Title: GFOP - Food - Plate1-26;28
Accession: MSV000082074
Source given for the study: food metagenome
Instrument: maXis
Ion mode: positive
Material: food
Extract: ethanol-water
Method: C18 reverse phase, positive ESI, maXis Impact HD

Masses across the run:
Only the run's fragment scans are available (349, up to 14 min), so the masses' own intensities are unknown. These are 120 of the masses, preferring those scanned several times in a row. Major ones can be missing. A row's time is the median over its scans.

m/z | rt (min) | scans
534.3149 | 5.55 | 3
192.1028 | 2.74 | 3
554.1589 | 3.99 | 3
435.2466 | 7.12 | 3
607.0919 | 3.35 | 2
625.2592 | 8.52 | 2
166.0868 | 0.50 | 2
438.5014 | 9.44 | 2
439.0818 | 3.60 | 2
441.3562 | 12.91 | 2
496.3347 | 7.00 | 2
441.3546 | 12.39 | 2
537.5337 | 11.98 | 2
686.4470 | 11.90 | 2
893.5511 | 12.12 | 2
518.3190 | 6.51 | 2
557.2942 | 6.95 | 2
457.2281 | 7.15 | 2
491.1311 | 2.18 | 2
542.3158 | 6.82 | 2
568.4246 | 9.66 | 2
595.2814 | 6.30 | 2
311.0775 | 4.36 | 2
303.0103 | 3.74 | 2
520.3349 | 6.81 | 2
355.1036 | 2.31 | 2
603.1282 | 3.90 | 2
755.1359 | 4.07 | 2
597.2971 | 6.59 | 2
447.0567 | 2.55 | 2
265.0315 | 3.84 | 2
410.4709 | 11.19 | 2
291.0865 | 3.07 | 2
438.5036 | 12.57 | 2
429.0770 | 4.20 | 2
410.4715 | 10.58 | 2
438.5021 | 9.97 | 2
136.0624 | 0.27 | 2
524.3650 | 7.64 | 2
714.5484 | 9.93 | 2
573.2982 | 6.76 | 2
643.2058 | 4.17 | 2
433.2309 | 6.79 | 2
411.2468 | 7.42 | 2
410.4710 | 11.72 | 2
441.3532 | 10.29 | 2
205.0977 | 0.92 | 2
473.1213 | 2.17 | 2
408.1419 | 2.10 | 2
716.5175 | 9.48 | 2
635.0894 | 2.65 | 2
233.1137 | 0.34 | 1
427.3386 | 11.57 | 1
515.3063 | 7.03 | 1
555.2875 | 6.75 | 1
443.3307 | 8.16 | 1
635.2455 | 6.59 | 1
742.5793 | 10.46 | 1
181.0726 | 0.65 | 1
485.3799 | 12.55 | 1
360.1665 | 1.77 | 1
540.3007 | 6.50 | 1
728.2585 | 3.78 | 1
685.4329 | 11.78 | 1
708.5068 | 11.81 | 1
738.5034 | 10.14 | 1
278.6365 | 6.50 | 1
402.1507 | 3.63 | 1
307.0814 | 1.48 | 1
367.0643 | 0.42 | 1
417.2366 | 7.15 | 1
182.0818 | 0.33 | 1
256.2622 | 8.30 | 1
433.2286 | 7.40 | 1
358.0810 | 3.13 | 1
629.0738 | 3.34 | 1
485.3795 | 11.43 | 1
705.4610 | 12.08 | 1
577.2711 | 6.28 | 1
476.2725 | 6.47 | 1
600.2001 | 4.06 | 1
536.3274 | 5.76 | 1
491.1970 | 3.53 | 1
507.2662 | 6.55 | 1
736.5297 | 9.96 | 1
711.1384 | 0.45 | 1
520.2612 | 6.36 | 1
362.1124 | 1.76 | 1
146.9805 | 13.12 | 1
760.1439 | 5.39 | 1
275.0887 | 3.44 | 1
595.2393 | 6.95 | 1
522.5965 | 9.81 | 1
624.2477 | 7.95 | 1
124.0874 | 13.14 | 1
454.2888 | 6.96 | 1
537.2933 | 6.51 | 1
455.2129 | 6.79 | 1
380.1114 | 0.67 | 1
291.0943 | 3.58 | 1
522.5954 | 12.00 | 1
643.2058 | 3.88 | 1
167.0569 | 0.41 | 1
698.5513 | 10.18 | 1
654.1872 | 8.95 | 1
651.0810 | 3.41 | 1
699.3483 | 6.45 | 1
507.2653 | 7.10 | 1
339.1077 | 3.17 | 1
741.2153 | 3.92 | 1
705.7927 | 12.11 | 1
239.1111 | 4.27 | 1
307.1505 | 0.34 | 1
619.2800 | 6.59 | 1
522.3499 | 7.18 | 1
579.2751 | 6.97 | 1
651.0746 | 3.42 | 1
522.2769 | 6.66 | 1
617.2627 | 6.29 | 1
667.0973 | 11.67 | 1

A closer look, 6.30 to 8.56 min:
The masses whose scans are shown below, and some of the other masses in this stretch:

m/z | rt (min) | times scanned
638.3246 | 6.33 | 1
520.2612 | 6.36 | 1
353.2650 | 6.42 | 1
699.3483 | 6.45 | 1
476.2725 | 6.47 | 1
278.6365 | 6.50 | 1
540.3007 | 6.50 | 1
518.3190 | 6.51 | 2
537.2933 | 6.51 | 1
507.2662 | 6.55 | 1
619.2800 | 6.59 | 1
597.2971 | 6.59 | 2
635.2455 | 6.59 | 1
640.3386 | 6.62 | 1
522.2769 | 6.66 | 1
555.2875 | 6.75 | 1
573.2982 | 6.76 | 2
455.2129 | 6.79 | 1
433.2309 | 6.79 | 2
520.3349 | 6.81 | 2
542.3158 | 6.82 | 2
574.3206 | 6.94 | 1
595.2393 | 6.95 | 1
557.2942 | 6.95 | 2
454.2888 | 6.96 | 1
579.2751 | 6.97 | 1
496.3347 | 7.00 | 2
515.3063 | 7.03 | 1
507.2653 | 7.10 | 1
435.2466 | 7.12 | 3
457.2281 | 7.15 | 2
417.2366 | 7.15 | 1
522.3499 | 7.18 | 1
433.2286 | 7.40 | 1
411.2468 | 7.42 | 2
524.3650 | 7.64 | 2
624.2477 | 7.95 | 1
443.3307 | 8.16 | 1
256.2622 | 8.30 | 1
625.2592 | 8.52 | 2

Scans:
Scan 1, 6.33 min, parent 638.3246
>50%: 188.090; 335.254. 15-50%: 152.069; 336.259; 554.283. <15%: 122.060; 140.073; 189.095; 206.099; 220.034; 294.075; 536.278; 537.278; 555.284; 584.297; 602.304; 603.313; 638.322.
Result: [M+H]+ of C29H52NO12P; a weak lead is Hexosyl LPE 18:3, CCC=CCC=CCC=CCCCCCCCC(=O)OC(CO)COP(=O)(O)OCCNC1OC(CO)C(O)C(O)C1O or something close to it.
Annotated peaks: 122.060 C7H8NO+; 140.073 C7H10NO2+; 188.090 C8H14NO4+; 554.283 C28H45NO8P+; 584.297 C29H47NO9P+ loss of 3 H2O; 602.304 C29H49NO10P+ loss of 2 H2O
Possible structures for C29H52NO12P [M+H]+ (probability): Hexosyl LPE 18:3, CCC=CCC=CCC=CCCCCCCCC(=O)OC(CO)COP(=O)(O)OCCNC1OC(CO)C(O)C(O)C1O 19%; CCC=CCC=CCC=CCCCCCCCC(=O)OCC(O)COP(=O)(O)OCCNCC1(O)OCC(O)C(O)C1O (in silico) 7%; CCC=CCC=CCC=CCCCCCCCC(=O)OC(CO)COP(=O)(O)OCCNCC1(O)OCC(O)C(O)C1O (in silico) 4%; not listed 70%

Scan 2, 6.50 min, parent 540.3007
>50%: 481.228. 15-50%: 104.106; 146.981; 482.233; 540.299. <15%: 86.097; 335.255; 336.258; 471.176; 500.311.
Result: Ion C26H48NNaO7P+, likely [M+Na]+ of C26H48NO7P; structure open. Likely class: Glycerophospholipids.
Annotated peaks: 86.097 C5H12N+; 104.106 C5H14NO+; 146.981 C2H5NaO4P+; 481.228 C23H39NaO7P+ loss of C3H9N

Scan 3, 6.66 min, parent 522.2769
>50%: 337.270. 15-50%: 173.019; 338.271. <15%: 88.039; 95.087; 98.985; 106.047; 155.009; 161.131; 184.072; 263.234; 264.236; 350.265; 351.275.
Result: Tentative composition C24H45NO9P+. This scan alone may not settle the call.
Annotated peaks: 98.985 H4O4P+; 155.009 C3H8O5P+; 161.131 C12H17+; 173.019 C3H10O6P+; 184.072 C5H15NO4P+; 263.234 C18H31O+

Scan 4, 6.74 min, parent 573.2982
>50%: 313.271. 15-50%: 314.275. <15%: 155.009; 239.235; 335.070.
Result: Likely the lipid LPI 16:0 (C25H49O12P, [M+H]+).
Annotated peaks: 155.009 C3H8O5P+; 313.271 C19H37O3+

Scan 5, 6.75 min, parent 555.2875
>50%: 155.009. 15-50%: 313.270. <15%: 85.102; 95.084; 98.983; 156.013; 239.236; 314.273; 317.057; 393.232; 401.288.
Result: Tentatively the lipid LPI 16:0 (C25H49O12P, [M+H-H2O]+). This scan alone may not settle the call.
Annotated peaks: 95.084 C7H11+; 98.983 H4O4P+; 155.009 C3H8O5P+; 239.236 C16H31O+; 393.232 C22H33O6+; 401.288 C22H41O6+

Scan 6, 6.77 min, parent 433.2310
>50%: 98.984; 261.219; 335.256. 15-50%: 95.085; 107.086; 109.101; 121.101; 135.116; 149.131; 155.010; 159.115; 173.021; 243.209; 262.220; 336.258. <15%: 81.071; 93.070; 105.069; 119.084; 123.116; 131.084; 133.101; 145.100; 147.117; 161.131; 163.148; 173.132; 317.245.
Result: Likely the lipid LPA 18:3 (C21H37O7P, [M+H]+).
Annotated peaks: 81.071 C6H9+; 93.070 C7H9+; 95.085 C7H11+; 98.984 H4O4P+; 105.069 C8H9+; 107.086 C8H11+; 109.101 C8H13+; 119.084 C9H11+; 121.101 C9H13+; 123.116 C9H15+; 133.101 C10H13+; 135.116 C10H15+; 145.100 C11H13+; 147.117 C11H15+; 149.131 C11H17+; 155.010 C3H8O5P+; 161.131 C12H17+; 163.148 C12H19+; 173.021 C3H10O6P+; 173.132 C13H17+; 243.209 C18H27+; 335.256 C21H35O3+ loss of H3PO4

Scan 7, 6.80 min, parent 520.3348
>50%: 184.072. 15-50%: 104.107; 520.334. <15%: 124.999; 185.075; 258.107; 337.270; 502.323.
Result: Tentatively the lipid LPC 18:2 (C26H50NO7P, [M+H]+).
Annotated peaks: 104.107 C5H14NO+; 124.999 C2H6O4P+; 184.072 C5H15NO4P+

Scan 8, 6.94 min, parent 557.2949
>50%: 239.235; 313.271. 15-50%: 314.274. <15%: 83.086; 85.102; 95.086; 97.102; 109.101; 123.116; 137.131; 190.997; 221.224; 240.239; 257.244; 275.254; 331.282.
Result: Tentatively the lipid SQMG 16:0 (C25H48O11S, [M+H]+).
Annotated peaks: 85.102 C6H13+; 95.086 C7H11+; 109.101 C8H13+; 123.116 C9H15+; 239.235 C16H31O+; 313.271 C19H37O3+; 331.282 C19H39O4+

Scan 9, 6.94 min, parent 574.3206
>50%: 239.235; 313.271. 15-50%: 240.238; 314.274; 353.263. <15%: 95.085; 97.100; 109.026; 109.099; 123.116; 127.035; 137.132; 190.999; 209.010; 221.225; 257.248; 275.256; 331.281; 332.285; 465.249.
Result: Elutes with scan 8, and the two masses fit one molecule, C25H48O11S, as [M+H]+ there and [M+NH4]+ here. Tentatively the lipid SQMG 16:0 (C25H48O11S, [M+NH4]+).
Annotated peaks: 95.085 C7H11+; 123.116 C9H15+; 137.132 C10H17+; 221.225 C16H29+; 239.235 C16H31O+; 257.248 C16H33O2+; 275.256 C16H35O3+; 313.271 C19H37O3+; 331.281 C19H39O4+

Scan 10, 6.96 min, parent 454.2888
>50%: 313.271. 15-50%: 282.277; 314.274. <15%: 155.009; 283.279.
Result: Tentatively the lipid LPE 16:0 (C21H44NO7P, [M+H]+). This scan alone may not settle the call.
Annotated peaks: 282.277 C18H36NO+; 313.271 C19H37O3+

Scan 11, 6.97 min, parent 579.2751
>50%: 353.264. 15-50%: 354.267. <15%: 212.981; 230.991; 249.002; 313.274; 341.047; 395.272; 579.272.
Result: Elutes with scan 8, and the two masses fit one molecule, C25H48O11S, as [M+H]+ there and [M+Na]+ here. Tentatively the lipid SQMG 16:0 (C25H48O11S, [M+Na]+). This scan alone may not settle the call.
Annotated peaks: 313.274 C19H37O3+; 353.264 C19H38NaO4+

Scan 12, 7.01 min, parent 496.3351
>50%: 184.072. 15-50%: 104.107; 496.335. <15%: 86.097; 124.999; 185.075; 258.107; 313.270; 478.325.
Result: The ion is C24H51NO7P+.
Annotated peaks: 86.097 C5H12N+; 104.107 C5H14NO+; 124.999 C2H6O4P+; 184.072 C5H15NO4P+; 496.335 precursor

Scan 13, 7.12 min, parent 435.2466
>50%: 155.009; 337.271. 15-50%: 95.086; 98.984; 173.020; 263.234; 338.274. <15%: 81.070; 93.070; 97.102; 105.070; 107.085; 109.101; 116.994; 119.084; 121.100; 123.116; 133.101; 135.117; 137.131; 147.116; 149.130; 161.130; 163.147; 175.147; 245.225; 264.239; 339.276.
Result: Likely the lipid LPA 18:2 (C21H39O7P, [M+H]+). This scan alone may not settle the call.
Annotated peaks: 81.070 C6H9+; 93.070 C7H9+; 95.086 C7H11+; 98.984 H4O4P+; 107.085 C8H11+; 109.101 C8H13+; 121.100 C9H13+; 123.116 C9H15+; 133.101 C10H13+; 135.117 C10H15+; 137.131 C10H17+; 147.116 C11H15+; 155.009 C3H8O5P+; 163.147 C12H19+; 173.020 C3H10O6P+; 175.147 C13H19+; 245.225 C18H29+; 263.234 C18H31O+; 337.271 C21H37O3+ loss of H3PO4

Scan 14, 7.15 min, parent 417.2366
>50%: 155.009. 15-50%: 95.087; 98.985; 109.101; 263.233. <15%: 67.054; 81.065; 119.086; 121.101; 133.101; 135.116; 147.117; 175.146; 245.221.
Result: Elutes with scan 13, and together they fit one molecule, C21H39O7P, as [M+H]+ there and [M+H-H2O]+ here. The ion is then C21H38O6P+.
Annotated peaks: 67.054 C5H7+; 95.087 C7H11+; 98.985 H4O4P+; 109.101 C8H13+; 119.086 C9H11+; 121.101 C9H13+; 133.101 C10H13+; 135.116 C10H15+; 147.117 C11H15+; 155.009 C3H8O5P+

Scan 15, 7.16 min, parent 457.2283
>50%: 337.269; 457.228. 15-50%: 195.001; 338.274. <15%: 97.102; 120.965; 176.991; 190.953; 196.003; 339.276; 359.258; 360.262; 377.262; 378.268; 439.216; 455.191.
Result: Elutes with scan 13, and together they fit one molecule, C21H39O7P, as [M+H]+ there and [M+Na]+ here. Tentatively the lipid LPA 18:2 (C21H39O7P, [M+Na]+).

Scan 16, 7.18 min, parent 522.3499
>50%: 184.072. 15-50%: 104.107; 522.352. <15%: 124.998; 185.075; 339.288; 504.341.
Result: The ion is C26H53NO7P+. Likely class: Glycerophospholipids.
Annotated peaks: 104.107 C5H14NO+; 124.998 C2H6O4P+; 184.072 C5H15NO4P+; 339.288 C21H39O3+; 504.341 C26H51NO6P+ loss of H2O; 522.352 precursor

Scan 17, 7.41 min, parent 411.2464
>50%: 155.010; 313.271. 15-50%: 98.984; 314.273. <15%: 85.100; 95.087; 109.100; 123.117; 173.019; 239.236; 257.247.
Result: Likely the lipid LPA 16:0 (C19H39O7P, [M+H]+).
Annotated peaks: 95.087 C7H11+; 98.984 H4O4P+; 155.010 C3H8O5P+; 313.271 C19H37O3+ loss of H3PO4

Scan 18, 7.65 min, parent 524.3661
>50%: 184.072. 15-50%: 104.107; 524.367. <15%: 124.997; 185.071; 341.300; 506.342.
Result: The ion is C26H55NO7P+.
Annotated peaks: 104.107 C5H14NO+; 184.072 C5H15NO4P+; 524.367 precursor

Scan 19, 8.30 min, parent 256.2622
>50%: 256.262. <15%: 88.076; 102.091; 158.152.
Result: Ion C16H34NO+, likely [M+H]+ of C16H33NO; structure open.
Annotated peaks: 88.076 C4H10NO+; 102.091 C5H12NO+; 256.262 precursor

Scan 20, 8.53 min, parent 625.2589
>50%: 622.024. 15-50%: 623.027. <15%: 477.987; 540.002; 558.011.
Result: Tentative composition C36H37N2O8+. Some main peaks are unassigned, so the spectrum may be mixed.

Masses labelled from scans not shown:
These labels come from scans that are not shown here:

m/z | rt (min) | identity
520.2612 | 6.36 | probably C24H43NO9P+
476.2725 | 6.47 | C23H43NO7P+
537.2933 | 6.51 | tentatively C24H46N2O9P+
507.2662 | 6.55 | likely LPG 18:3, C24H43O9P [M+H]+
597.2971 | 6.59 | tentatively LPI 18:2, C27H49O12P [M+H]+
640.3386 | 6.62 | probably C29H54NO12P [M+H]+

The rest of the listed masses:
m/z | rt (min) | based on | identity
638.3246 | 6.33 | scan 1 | tentatively Hexosyl LPE 18:3 or an isomer, C29H52NO12P [M+H]+
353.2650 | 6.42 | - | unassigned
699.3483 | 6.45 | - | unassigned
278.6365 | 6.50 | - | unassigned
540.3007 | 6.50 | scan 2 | probably C26H48NO7P [M+Na]+
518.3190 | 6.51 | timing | probably [M+H]+ of the molecule that gives 540.3007 (C26H48NO7P)
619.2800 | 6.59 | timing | probably [M+Na]+ of the molecule that gives 597.2971 (tentatively LPI 18:2)
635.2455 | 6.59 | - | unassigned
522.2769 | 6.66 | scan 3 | tentatively C24H45NO9P+
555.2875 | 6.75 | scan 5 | tentatively LPI 16:0, C25H49O12P [M+H-H2O]+
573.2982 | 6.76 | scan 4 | likely LPI 16:0, C25H49O12P [M+H]+
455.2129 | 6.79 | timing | probably [M+Na]+ of the molecule that gives 433.2309 (likely LPA 18:3)
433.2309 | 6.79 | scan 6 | likely LPA 18:3, C21H37O7P [M+H]+
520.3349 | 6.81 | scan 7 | tentatively LPC 18:2, C26H50NO7P [M+H]+
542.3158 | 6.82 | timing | probably [M+Na]+ of the molecule that gives 520.3349 (tentatively LPC 18:2)
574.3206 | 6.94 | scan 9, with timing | probably [M+NH4]+ of the molecule that gives 557.2942 (tentatively SQMG 16:0)
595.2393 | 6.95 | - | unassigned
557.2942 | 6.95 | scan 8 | tentatively SQMG 16:0, C25H48O11S [M+H]+
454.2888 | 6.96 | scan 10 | tentatively LPE 16:0, C21H44NO7P [M+H]+
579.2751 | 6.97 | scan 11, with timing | probably [M+Na]+ of the molecule that gives 557.2942 (tentatively SQMG 16:0)
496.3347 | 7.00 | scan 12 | C24H51NO7P+
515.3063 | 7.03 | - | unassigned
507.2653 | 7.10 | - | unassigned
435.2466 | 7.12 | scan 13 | likely LPA 18:2, C21H39O7P [M+H]+
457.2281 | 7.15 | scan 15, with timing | probably [M+Na]+ of the molecule that gives 435.2466 (likely LPA 18:2)
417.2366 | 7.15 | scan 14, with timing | probably [M+H-H2O]+ of the molecule that gives 435.2466 (likely LPA 18:2)
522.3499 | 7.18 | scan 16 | C26H53NO7P+
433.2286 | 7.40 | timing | probably [M+Na]+ of the molecule that gives 411.2468 (likely LPA 16:0)
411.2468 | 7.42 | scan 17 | likely LPA 16:0, C19H39O7P [M+H]+
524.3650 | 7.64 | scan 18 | C26H55NO7P+
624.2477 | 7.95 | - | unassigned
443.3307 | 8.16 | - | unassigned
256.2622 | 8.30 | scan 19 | probably C16H33NO [M+H]+
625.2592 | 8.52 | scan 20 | tentatively C36H37N2O8+ (the spectrum may be mixed)

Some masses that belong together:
- At 6.50 min, 2 masses probably come from one molecule, C26H48NO7P: 540.3007 [M+Na]+ and 518.3190 [M+H]+.
- At 6.59 min, 2 masses probably come from one molecule, tentatively LPI 18:2 (C27H49O12P): 597.2971 [M+H]+ and 619.2800 [M+Na]+.
- At 6.79 min, 2 masses probably come from one molecule, likely LPA 18:3 (C21H37O7P): 433.2309 [M+H]+ and 455.2129 [M+Na]+.
- At 6.81 min, 2 masses probably come from one molecule, tentatively LPC 18:2 (C26H50NO7P): 520.3349 [M+H]+ and 542.3158 [M+Na]+.
- At 6.95 min, 3 masses probably come from one molecule, tentatively SQMG 16:0 (C25H48O11S): 557.2942 [M+H]+, 579.2751 [M+Na]+ and 574.3206 [M+NH4]+.
- At 7.12 min, 3 masses probably come from one molecule, likely LPA 18:2 (C21H39O7P): 435.2466 [M+H]+, 457.2281 [M+Na]+ and 417.2366 [M+H-H2O]+.
- At 7.42 min, 2 masses probably come from one molecule, likely LPA 16:0 (C19H39O7P): 411.2468 [M+H]+ and 433.2286 [M+Na]+.